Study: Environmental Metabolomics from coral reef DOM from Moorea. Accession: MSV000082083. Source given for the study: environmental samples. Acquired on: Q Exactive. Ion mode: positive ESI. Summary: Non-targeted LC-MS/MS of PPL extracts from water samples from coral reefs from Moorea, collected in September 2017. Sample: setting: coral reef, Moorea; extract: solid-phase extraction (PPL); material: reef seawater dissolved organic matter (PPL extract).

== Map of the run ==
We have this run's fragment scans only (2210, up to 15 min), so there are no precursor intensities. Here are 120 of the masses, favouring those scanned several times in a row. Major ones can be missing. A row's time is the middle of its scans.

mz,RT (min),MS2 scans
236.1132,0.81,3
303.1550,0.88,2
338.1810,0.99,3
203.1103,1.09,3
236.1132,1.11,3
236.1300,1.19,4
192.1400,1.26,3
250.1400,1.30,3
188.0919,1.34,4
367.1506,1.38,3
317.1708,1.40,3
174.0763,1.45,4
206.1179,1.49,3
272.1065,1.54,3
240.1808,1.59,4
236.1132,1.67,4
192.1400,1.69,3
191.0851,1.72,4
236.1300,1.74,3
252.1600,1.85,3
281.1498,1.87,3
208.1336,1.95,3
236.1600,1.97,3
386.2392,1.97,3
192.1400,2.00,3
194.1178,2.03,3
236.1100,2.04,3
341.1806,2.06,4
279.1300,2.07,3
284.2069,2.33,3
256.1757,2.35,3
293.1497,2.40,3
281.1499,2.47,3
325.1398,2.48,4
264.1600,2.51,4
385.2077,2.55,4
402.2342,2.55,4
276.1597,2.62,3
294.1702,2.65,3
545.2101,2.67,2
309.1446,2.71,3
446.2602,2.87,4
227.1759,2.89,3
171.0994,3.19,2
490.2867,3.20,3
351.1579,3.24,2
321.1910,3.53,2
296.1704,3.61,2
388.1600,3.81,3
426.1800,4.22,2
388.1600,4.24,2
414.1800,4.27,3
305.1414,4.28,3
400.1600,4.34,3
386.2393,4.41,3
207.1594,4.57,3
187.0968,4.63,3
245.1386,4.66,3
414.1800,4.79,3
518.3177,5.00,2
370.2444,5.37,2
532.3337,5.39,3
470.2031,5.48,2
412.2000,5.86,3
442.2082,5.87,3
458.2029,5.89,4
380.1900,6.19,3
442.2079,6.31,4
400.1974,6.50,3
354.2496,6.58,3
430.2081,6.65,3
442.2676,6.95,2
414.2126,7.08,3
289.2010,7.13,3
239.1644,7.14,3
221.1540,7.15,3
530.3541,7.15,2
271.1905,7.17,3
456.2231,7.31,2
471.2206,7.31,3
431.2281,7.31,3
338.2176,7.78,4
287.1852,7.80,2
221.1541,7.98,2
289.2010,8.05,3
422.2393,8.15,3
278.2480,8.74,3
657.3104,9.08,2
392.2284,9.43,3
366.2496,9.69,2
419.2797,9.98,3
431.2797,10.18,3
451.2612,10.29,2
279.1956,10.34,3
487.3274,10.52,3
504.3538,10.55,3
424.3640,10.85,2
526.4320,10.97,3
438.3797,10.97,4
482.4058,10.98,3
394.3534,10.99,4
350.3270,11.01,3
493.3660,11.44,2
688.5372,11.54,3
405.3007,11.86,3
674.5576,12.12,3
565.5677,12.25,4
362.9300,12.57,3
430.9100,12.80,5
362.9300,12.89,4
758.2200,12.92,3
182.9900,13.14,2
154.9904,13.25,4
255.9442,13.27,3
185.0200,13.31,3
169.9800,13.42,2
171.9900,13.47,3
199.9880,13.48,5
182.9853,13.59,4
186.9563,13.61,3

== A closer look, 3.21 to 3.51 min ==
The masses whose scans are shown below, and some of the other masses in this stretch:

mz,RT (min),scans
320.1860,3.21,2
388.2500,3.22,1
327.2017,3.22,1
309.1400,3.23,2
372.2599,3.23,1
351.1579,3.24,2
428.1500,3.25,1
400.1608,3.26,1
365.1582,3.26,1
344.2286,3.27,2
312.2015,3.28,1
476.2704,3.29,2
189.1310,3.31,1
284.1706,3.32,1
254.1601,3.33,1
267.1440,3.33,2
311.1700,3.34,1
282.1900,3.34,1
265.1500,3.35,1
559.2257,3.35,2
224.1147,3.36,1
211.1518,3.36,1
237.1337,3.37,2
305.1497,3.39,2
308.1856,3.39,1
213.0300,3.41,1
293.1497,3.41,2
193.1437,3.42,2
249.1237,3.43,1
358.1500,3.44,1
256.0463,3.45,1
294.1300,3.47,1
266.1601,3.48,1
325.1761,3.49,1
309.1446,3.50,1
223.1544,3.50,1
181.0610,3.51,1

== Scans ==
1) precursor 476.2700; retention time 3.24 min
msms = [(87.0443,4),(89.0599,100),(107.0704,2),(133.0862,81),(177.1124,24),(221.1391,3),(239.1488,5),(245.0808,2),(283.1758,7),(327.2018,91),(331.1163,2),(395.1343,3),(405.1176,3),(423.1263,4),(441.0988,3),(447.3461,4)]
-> C19H42NO12+; most likely C19H38O12 as [M+NH4]+. No structure assigned.
Candidates for C19H38O12 [M+NH4]+, with the chance of each: OCCOCCOCCOCCOCCOCCOCCOC1OCC(O)C(O)C1O (in silico) 0.14; OCCOCCOCCOCCOCCOCCOCCOC1OC(CO)C(O)C1O (in silico) 0.03; not listed 0.83
Annotated peaks: 89.0599 C4H9O2+; 133.0862 C6H13O3+; 177.1124 C8H17O4+; 239.1488 C10H23O6+; 283.1758 C12H27O7+; 327.2018 C14H31O8+

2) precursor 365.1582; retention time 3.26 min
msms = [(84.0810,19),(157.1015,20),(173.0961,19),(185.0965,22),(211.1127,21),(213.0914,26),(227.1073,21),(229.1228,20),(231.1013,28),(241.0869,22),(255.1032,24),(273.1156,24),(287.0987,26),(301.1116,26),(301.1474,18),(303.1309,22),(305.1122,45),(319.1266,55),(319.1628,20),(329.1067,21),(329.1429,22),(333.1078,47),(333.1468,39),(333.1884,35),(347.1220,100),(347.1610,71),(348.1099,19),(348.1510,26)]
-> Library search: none. No confident formula. Fragments with one fitting formula: 157.1015 C12H13+, 84.0810 C5H10N+. Commonly read as 84.0810 (lysine or pipecolate immonium), though other structures fit.

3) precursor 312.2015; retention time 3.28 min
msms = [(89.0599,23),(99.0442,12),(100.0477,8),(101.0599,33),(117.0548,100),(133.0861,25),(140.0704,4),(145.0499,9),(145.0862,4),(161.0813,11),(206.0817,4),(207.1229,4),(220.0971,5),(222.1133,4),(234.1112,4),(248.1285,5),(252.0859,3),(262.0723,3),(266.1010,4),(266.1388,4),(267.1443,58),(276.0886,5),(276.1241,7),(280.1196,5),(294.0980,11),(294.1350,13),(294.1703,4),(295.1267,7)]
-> C13H30NO7+; most likely C13H26O7 as [M+NH4]+. No structure assigned.
Annotated peaks: 89.0599 C4H9O2+; 99.0442 C5H7O2+; 101.0599 C5H9O2+; 117.0548 C5H9O3+; 133.0861 C6H13O3+; 145.0499 C6H9O4+; 145.0862 C7H13O3+; 161.0813 C7H13O4+; 267.1443 C11H23O7+ loss of C2H7N

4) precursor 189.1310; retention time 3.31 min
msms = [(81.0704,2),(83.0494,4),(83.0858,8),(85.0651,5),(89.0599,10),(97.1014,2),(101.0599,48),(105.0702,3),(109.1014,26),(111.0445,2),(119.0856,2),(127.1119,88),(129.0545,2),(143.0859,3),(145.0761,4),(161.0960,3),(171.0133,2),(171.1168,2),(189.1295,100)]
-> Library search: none. No confident formula. Fragments with one fitting formula: 127.1119 C8H15O+, 85.0651 C5H9O+, 83.0858 C6H11+.

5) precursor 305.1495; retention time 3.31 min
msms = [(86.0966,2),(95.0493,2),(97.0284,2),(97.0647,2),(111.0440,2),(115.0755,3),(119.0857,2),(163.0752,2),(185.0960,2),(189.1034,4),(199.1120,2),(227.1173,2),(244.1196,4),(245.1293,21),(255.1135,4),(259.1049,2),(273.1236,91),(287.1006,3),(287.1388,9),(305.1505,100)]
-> C16H21N2O4+; most likely C16H20N2O4 as [M+H]+. No structure assigned.
Candidates for C16H20N2O4 [M+H]+, with the chance of each: Tomaymycin, CC=C1CC2C(OC)Nc3cc(O)c(OC)cc3C(=O)N2C1 0.39; not listed 0.61
Annotated peaks: 245.1293 C14H17N2O2+ loss of C2H4O2; 255.1135 C15H15N2O2+; 273.1236 C15H17N2O3+ loss of CH4O; 287.1388 C16H19N2O3+ loss of H2O; 305.1505 C16H21N2O4+ precursor

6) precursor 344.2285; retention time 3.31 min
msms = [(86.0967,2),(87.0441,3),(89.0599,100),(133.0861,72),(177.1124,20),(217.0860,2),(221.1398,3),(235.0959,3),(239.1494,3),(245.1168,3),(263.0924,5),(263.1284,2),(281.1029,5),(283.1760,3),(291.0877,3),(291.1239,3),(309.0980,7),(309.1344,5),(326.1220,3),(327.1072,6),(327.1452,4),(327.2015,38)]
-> [M+NH4]+ of C14H30O8; probably heptaethylene glycol, OCCOCCOCCOCCOCCOCCOCCO or a near isomer.
Candidates for C14H30O8 [M+NH4]+, with the chance of each: heptaethylene glycol, OCCOCCOCCOCCOCCOCCOCCO 0.15; not listed 0.85
Annotated peaks: 89.0599 C4H9O2+; 133.0861 C6H13O3+; 177.1124 C8H17O4+; 327.2015 C14H31O8+ loss of NH3

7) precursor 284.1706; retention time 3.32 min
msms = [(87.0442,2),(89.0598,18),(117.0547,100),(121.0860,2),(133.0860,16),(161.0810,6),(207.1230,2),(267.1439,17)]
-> Tentatively COC(=O)COCCOCCOCCOCCO (C11H22O7, [M+NH4]+).
Candidates for C11H22O7 [M+NH4]+, with the chance of each: COC(=O)COCCOCCOCCOCCO 0.69; not listed 0.31
Annotated peaks: 89.0598 C4H9O2+; 117.0547 C5H9O3+; 133.0860 C6H13O3+; 267.1439 C11H23O7+ loss of NH3

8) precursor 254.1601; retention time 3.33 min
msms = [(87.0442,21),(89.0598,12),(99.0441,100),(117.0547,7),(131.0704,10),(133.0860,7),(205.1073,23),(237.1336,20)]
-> Composition C10H24NO6+; not identified further.
Annotated peaks: 87.0442 C4H7O2+; 89.0598 C4H9O2+; 99.0441 C5H7O2+; 117.0547 C5H9O3+; 131.0704 C6H11O3+; 133.0860 C6H13O3+; 205.1073 C9H17O5+; 237.1336 C10H21O6+ loss of NH3

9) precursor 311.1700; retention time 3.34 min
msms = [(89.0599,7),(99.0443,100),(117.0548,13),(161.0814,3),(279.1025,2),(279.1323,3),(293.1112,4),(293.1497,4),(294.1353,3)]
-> C13H27O8+; most likely C13H26O8 as [M+H]+. No structure assigned.
Candidates for C13H26O8 [M+H]+, with the chance of each: O=C(O)CCOCCOCCOCCOCCOCCO 0.18; O=C(CCOCCOCCOCCOCCO)OCCO (in silico) 0.08; O=C(CCOCCOCCOCCO)OCCOCCO (in silico) 0.03; not listed 0.71
Annotated peaks: 89.0599 C4H9O2+; 99.0443 C5H7O2+; 117.0548 C5H9O3+

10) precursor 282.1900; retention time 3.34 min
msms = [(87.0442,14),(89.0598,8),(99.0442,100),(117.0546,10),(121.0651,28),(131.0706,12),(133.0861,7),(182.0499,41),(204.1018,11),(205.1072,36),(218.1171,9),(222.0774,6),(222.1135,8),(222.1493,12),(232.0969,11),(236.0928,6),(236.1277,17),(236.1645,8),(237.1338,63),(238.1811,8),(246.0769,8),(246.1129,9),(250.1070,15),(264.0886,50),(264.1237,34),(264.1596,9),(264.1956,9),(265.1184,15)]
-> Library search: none. No confident formula. Fragments with one fitting formula: 133.0861 C6H13O3+, 121.0651 C8H9O+, 89.0598 C4H9O2+.

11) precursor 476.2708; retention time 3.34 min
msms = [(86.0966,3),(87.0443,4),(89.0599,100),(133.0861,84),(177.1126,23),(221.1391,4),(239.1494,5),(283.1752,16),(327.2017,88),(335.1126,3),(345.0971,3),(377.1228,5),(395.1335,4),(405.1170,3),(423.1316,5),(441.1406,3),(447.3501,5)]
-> C19H42NO12+; most likely C19H38O12 as [M+NH4]+. No structure assigned.
Candidates for C19H38O12 [M+NH4]+, with the chance of each: OCCOCCOCCOCCOCCOCCOCCOC1OCC(O)C(O)C1O (in silico) 0.14; OCCOCCOCCOCCOCCOCCOCCOC1OC(CO)C(O)C1O (in silico) 0.03; not listed 0.83
Annotated peaks: 89.0599 C4H9O2+; 133.0861 C6H13O3+; 177.1126 C8H17O4+; 239.1494 C10H23O6+; 283.1752 C12H27O7+; 327.2017 C14H31O8+

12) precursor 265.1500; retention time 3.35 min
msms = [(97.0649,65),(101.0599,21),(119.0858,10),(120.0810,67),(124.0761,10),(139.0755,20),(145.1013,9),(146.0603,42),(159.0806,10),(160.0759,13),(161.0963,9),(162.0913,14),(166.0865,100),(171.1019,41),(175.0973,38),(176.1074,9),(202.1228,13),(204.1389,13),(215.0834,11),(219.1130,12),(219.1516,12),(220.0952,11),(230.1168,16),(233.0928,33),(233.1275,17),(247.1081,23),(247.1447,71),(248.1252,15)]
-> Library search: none. No confident formula. Fragments with one fitting formula: 120.0810 C8H10N+. Commonly read as 120.0810 (phenylalanine immonium), though other structures fit.

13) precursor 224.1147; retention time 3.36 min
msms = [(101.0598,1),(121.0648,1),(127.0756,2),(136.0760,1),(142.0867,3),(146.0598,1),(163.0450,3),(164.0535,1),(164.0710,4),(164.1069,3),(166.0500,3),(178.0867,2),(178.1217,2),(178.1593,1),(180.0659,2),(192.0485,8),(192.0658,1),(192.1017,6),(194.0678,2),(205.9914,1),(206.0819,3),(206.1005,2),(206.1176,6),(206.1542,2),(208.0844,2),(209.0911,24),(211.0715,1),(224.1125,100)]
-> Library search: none. No confident formula. Fragments with one fitting formula: 164.1069 C10H14NO+, 101.0598 C5H9O2+.

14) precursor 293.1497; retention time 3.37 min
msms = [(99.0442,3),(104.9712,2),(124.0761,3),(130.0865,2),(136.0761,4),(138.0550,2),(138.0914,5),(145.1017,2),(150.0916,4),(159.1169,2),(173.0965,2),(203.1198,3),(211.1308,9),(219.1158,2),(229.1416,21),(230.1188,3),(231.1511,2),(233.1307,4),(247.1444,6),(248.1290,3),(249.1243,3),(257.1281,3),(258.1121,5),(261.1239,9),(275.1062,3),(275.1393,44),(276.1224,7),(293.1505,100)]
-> Composition C15H21N2O4+; not identified further.
Annotated peaks: 99.0442 C5H7O2+; 124.0761 C7H10NO+; 130.0865 C6H12NO2+; 136.0761 C8H10NO+; 138.0550 C7H8NO2+; 138.0914 C8H12NO+; 145.1017 C11H13+; 150.0916 C9H12NO+; 159.1169 C12H15+; 173.0965 C12H13O+; 230.1188 C14H16NO2+ loss of CH5NO2; 247.1444 C14H19N2O2+ loss of CH2O2; 248.1290 C14H18NO3+ loss of CH3NO; 249.1243 C13H17N2O3+ loss of C2H4O; 257.1281 C15H17N2O2+ loss of 2 H2O; 258.1121 C15H16NO3+ loss of H2O + NH3; 261.1239 C14H17N2O3+ loss of CH4O; 275.1393 C15H19N2O3+ loss of H2O; 293.1505 C15H21N2O4+ precursor

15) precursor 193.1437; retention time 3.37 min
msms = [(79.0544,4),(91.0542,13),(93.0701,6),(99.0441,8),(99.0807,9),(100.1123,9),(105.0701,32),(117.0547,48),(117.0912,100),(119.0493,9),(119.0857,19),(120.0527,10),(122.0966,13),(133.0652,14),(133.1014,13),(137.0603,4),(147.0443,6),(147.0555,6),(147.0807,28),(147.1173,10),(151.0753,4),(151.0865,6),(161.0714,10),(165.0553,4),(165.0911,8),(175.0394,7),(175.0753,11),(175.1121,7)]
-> C9H21O4+; most likely C9H20O4 as [M+H]+. No structure assigned.

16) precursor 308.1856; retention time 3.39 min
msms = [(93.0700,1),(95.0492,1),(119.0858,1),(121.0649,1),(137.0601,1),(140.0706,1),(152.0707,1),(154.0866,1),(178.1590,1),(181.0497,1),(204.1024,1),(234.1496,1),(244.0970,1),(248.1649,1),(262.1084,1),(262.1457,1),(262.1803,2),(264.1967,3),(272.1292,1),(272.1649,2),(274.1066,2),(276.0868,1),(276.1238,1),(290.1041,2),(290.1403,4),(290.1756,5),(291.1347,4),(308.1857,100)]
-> Likely metal adduct ion.

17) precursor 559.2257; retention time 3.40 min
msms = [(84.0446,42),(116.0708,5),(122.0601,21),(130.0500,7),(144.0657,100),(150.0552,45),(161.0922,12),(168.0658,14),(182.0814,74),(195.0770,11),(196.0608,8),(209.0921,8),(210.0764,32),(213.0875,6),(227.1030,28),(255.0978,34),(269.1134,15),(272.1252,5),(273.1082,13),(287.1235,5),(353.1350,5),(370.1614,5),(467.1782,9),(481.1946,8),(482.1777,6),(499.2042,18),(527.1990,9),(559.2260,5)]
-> C23H35N4O12+; most likely C23H34N4O12 as [M+H]+. No structure assigned.
Annotated peaks: 84.0446 C4H6NO+; 116.0708 C5H10NO2+; 122.0601 C7H8NO+; 130.0500 C5H8NO3+; 144.0657 C6H10NO3+; 150.0552 C8H8NO2+; 161.0922 C6H13N2O3+; 168.0658 C8H10NO3+; 182.0814 C9H12NO3+; 195.0770 C9H11N2O3+; 196.0608 C9H10NO4+; 209.0921 C10H13N2O3+; 210.0764 C10H12NO4+; 213.0875 C9H13N2O4+; 227.1030 C10H15N2O4+; 255.0978 C11H15N2O5+; 269.1134 C12H17N2O5+; 272.1252 C11H18N3O5+; 273.1082 C11H17N2O6+; 287.1235 C12H19N2O6+; 353.1350 C16H21N2O7+; 370.1614 C16H24N3O7+; 467.1782 C20H27N4O9+ loss of C3H8O3; 481.1946 C21H29N4O9+ loss of C2H6O3; 482.1777 C21H28N3O10+ loss of C2H7NO2; 499.2042 C21H31N4O10+ loss of C2H4O2; 527.1990 C22H31N4O11+ loss of CH4O; 559.2260 C23H35N4O12+ precursor

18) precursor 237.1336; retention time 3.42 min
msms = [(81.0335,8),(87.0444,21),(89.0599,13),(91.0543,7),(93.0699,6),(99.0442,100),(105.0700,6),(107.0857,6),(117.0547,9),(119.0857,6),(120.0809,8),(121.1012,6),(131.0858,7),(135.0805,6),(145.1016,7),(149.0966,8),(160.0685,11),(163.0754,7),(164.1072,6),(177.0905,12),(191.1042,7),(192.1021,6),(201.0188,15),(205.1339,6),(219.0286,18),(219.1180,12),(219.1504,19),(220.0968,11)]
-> Ion formula probably C10H21O6+.
Annotated peaks: 81.0335 C5H5O+; 87.0444 C4H7O2+; 89.0599 C4H9O2+; 91.0543 C7H7+; 93.0699 C7H9+; 99.0442 C5H7O2+; 105.0700 C8H9+; 107.0857 C8H11+; 117.0547 C5H9O3+; 119.0857 C9H11+; 121.1012 C9H13+; 135.0805 C9H11O+

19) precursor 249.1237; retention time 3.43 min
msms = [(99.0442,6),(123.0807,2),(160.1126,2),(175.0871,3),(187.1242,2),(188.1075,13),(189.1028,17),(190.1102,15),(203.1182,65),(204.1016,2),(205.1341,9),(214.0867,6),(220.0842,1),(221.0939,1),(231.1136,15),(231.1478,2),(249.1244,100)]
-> C13H17N2O3+; most likely C13H16N2O3 as [M+H]+. No structure assigned.
Annotated peaks: 99.0442 C5H7O2+; 175.0871 C10H11N2O+ loss of C3H6O2; 188.1075 C12H14NO+ loss of CH3NO2; 189.1028 C11H13N2O+ loss of C2H4O2; 190.1102 C11H14N2O+•; 203.1182 C12H15N2O+ loss of CH2O2; 205.1341 C12H17N2O+ loss of CO2; 214.0867 C13H12NO2+ loss of H2O + NH3; 231.1136 C13H15N2O2+ loss of H2O; 249.1244 C13H17N2O3+ precursor

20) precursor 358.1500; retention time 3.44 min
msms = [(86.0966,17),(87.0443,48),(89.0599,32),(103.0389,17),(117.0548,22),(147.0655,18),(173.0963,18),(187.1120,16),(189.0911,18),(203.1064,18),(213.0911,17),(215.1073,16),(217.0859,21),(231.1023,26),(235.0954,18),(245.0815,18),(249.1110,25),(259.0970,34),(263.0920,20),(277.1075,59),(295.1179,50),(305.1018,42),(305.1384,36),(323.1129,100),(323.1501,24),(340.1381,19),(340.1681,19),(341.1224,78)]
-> C16H24NO8+; most likely C16H20O8 as [M+NH4]+. No structure assigned.
Annotated peaks: 87.0443 C4H7O2+; 89.0599 C4H9O2+; 103.0389 C4H7O3+; 117.0548 C5H9O3+; 147.0655 C6H11O4+; 173.0963 C12H13O+; 187.1120 C13H15O+; 189.0911 C12H13O2+; 203.1064 C13H15O2+; 213.0911 C14H13O2+; 215.1073 C14H15O2+; 217.0859 C13H13O3+; 231.1023 C14H15O3+; 245.0815 C14H13O4+; 259.0970 C15H15O4+; 263.0920 C14H15O5+; 277.1075 C15H17O5+; 295.1179 C15H19O6+ loss of CH5NO2; 305.1018 C16H17O6+ loss of 2 H2O + NH3; 323.1129 C16H19O7+ loss of H2O + NH3

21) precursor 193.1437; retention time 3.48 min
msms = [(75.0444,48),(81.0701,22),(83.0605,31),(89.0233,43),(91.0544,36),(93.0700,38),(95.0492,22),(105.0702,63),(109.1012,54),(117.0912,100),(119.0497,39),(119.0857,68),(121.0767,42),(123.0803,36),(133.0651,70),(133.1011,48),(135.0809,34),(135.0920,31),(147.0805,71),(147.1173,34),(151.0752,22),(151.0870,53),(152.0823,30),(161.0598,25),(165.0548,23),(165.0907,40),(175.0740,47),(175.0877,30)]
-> C9H21O4+; most likely C9H20O4 as [M+H]+. No structure assigned.

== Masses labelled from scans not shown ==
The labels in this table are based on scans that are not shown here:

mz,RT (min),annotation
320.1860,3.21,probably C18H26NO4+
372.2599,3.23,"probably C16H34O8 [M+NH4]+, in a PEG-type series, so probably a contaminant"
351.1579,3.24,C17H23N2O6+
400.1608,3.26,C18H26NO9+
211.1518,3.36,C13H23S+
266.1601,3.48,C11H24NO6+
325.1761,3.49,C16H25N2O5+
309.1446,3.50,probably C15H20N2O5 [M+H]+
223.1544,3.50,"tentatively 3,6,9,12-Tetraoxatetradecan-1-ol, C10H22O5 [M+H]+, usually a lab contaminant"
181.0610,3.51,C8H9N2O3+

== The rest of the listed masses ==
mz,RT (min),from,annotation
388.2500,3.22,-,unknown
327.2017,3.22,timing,"probably [M+H]+ of the molecule that gives 344.2286 (likely heptaethylene glycol or an isomer), usually a lab contaminant"
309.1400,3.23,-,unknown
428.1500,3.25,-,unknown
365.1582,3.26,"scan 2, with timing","probably [M+K]+ of the molecule that gives 344.2286 (likely heptaethylene glycol or an isomer), usually a lab contaminant"
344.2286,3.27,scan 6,"likely heptaethylene glycol or an isomer, C14H30O8 [M+NH4]+, usually a lab contaminant"
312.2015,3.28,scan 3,"probably C13H26O7 [M+NH4]+, in a PEG-type series, so probably a contaminant"
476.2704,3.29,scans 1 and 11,probably C19H38O12 [M+NH4]+
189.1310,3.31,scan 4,unknown
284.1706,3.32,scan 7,"tentatively COC(=O)COCCOCCOCCOCCO, C11H22O7 [M+NH4]+, usually a lab contaminant"
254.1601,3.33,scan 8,C10H24NO6+
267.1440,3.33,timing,"probably [M+H]+ of the molecule that gives 284.1706 (tentatively COC(=O)COCCOCCOCCOCCO), usually a lab contaminant"
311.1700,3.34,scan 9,probably C13H26O8 [M+H]+
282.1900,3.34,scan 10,unknown
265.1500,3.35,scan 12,unknown
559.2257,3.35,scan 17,probably C23H34N4O12 [M+H]+
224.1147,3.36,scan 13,unknown
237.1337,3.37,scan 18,tentatively C10H21O6+
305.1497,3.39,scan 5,probably C16H20N2O4 [M+H]+
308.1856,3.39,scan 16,probably a metal adduct ion
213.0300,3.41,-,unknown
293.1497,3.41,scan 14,C15H21N2O4+
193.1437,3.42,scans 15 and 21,probably C9H20O4 [M+H]+
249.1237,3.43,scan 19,probably C13H16N2O3 [M+H]+
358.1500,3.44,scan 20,probably C16H20O8 [M+NH4]+
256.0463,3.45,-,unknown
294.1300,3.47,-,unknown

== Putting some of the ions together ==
- At 3.27 min, 3 masses probably come from one molecule, likely heptaethylene glycol or an isomer (C14H30O8), usually a lab contaminant: 344.2286 [M+NH4]+, 327.2017 [M+H]+ and 365.1582 [M+K]+.
- At 3.32 min, 2 masses probably come from one molecule, tentatively COC(=O)COCCOCCOCCOCCO (C11H22O7), usually a lab contaminant: 284.1706 [M+NH4]+ and 267.1440 [M+H]+.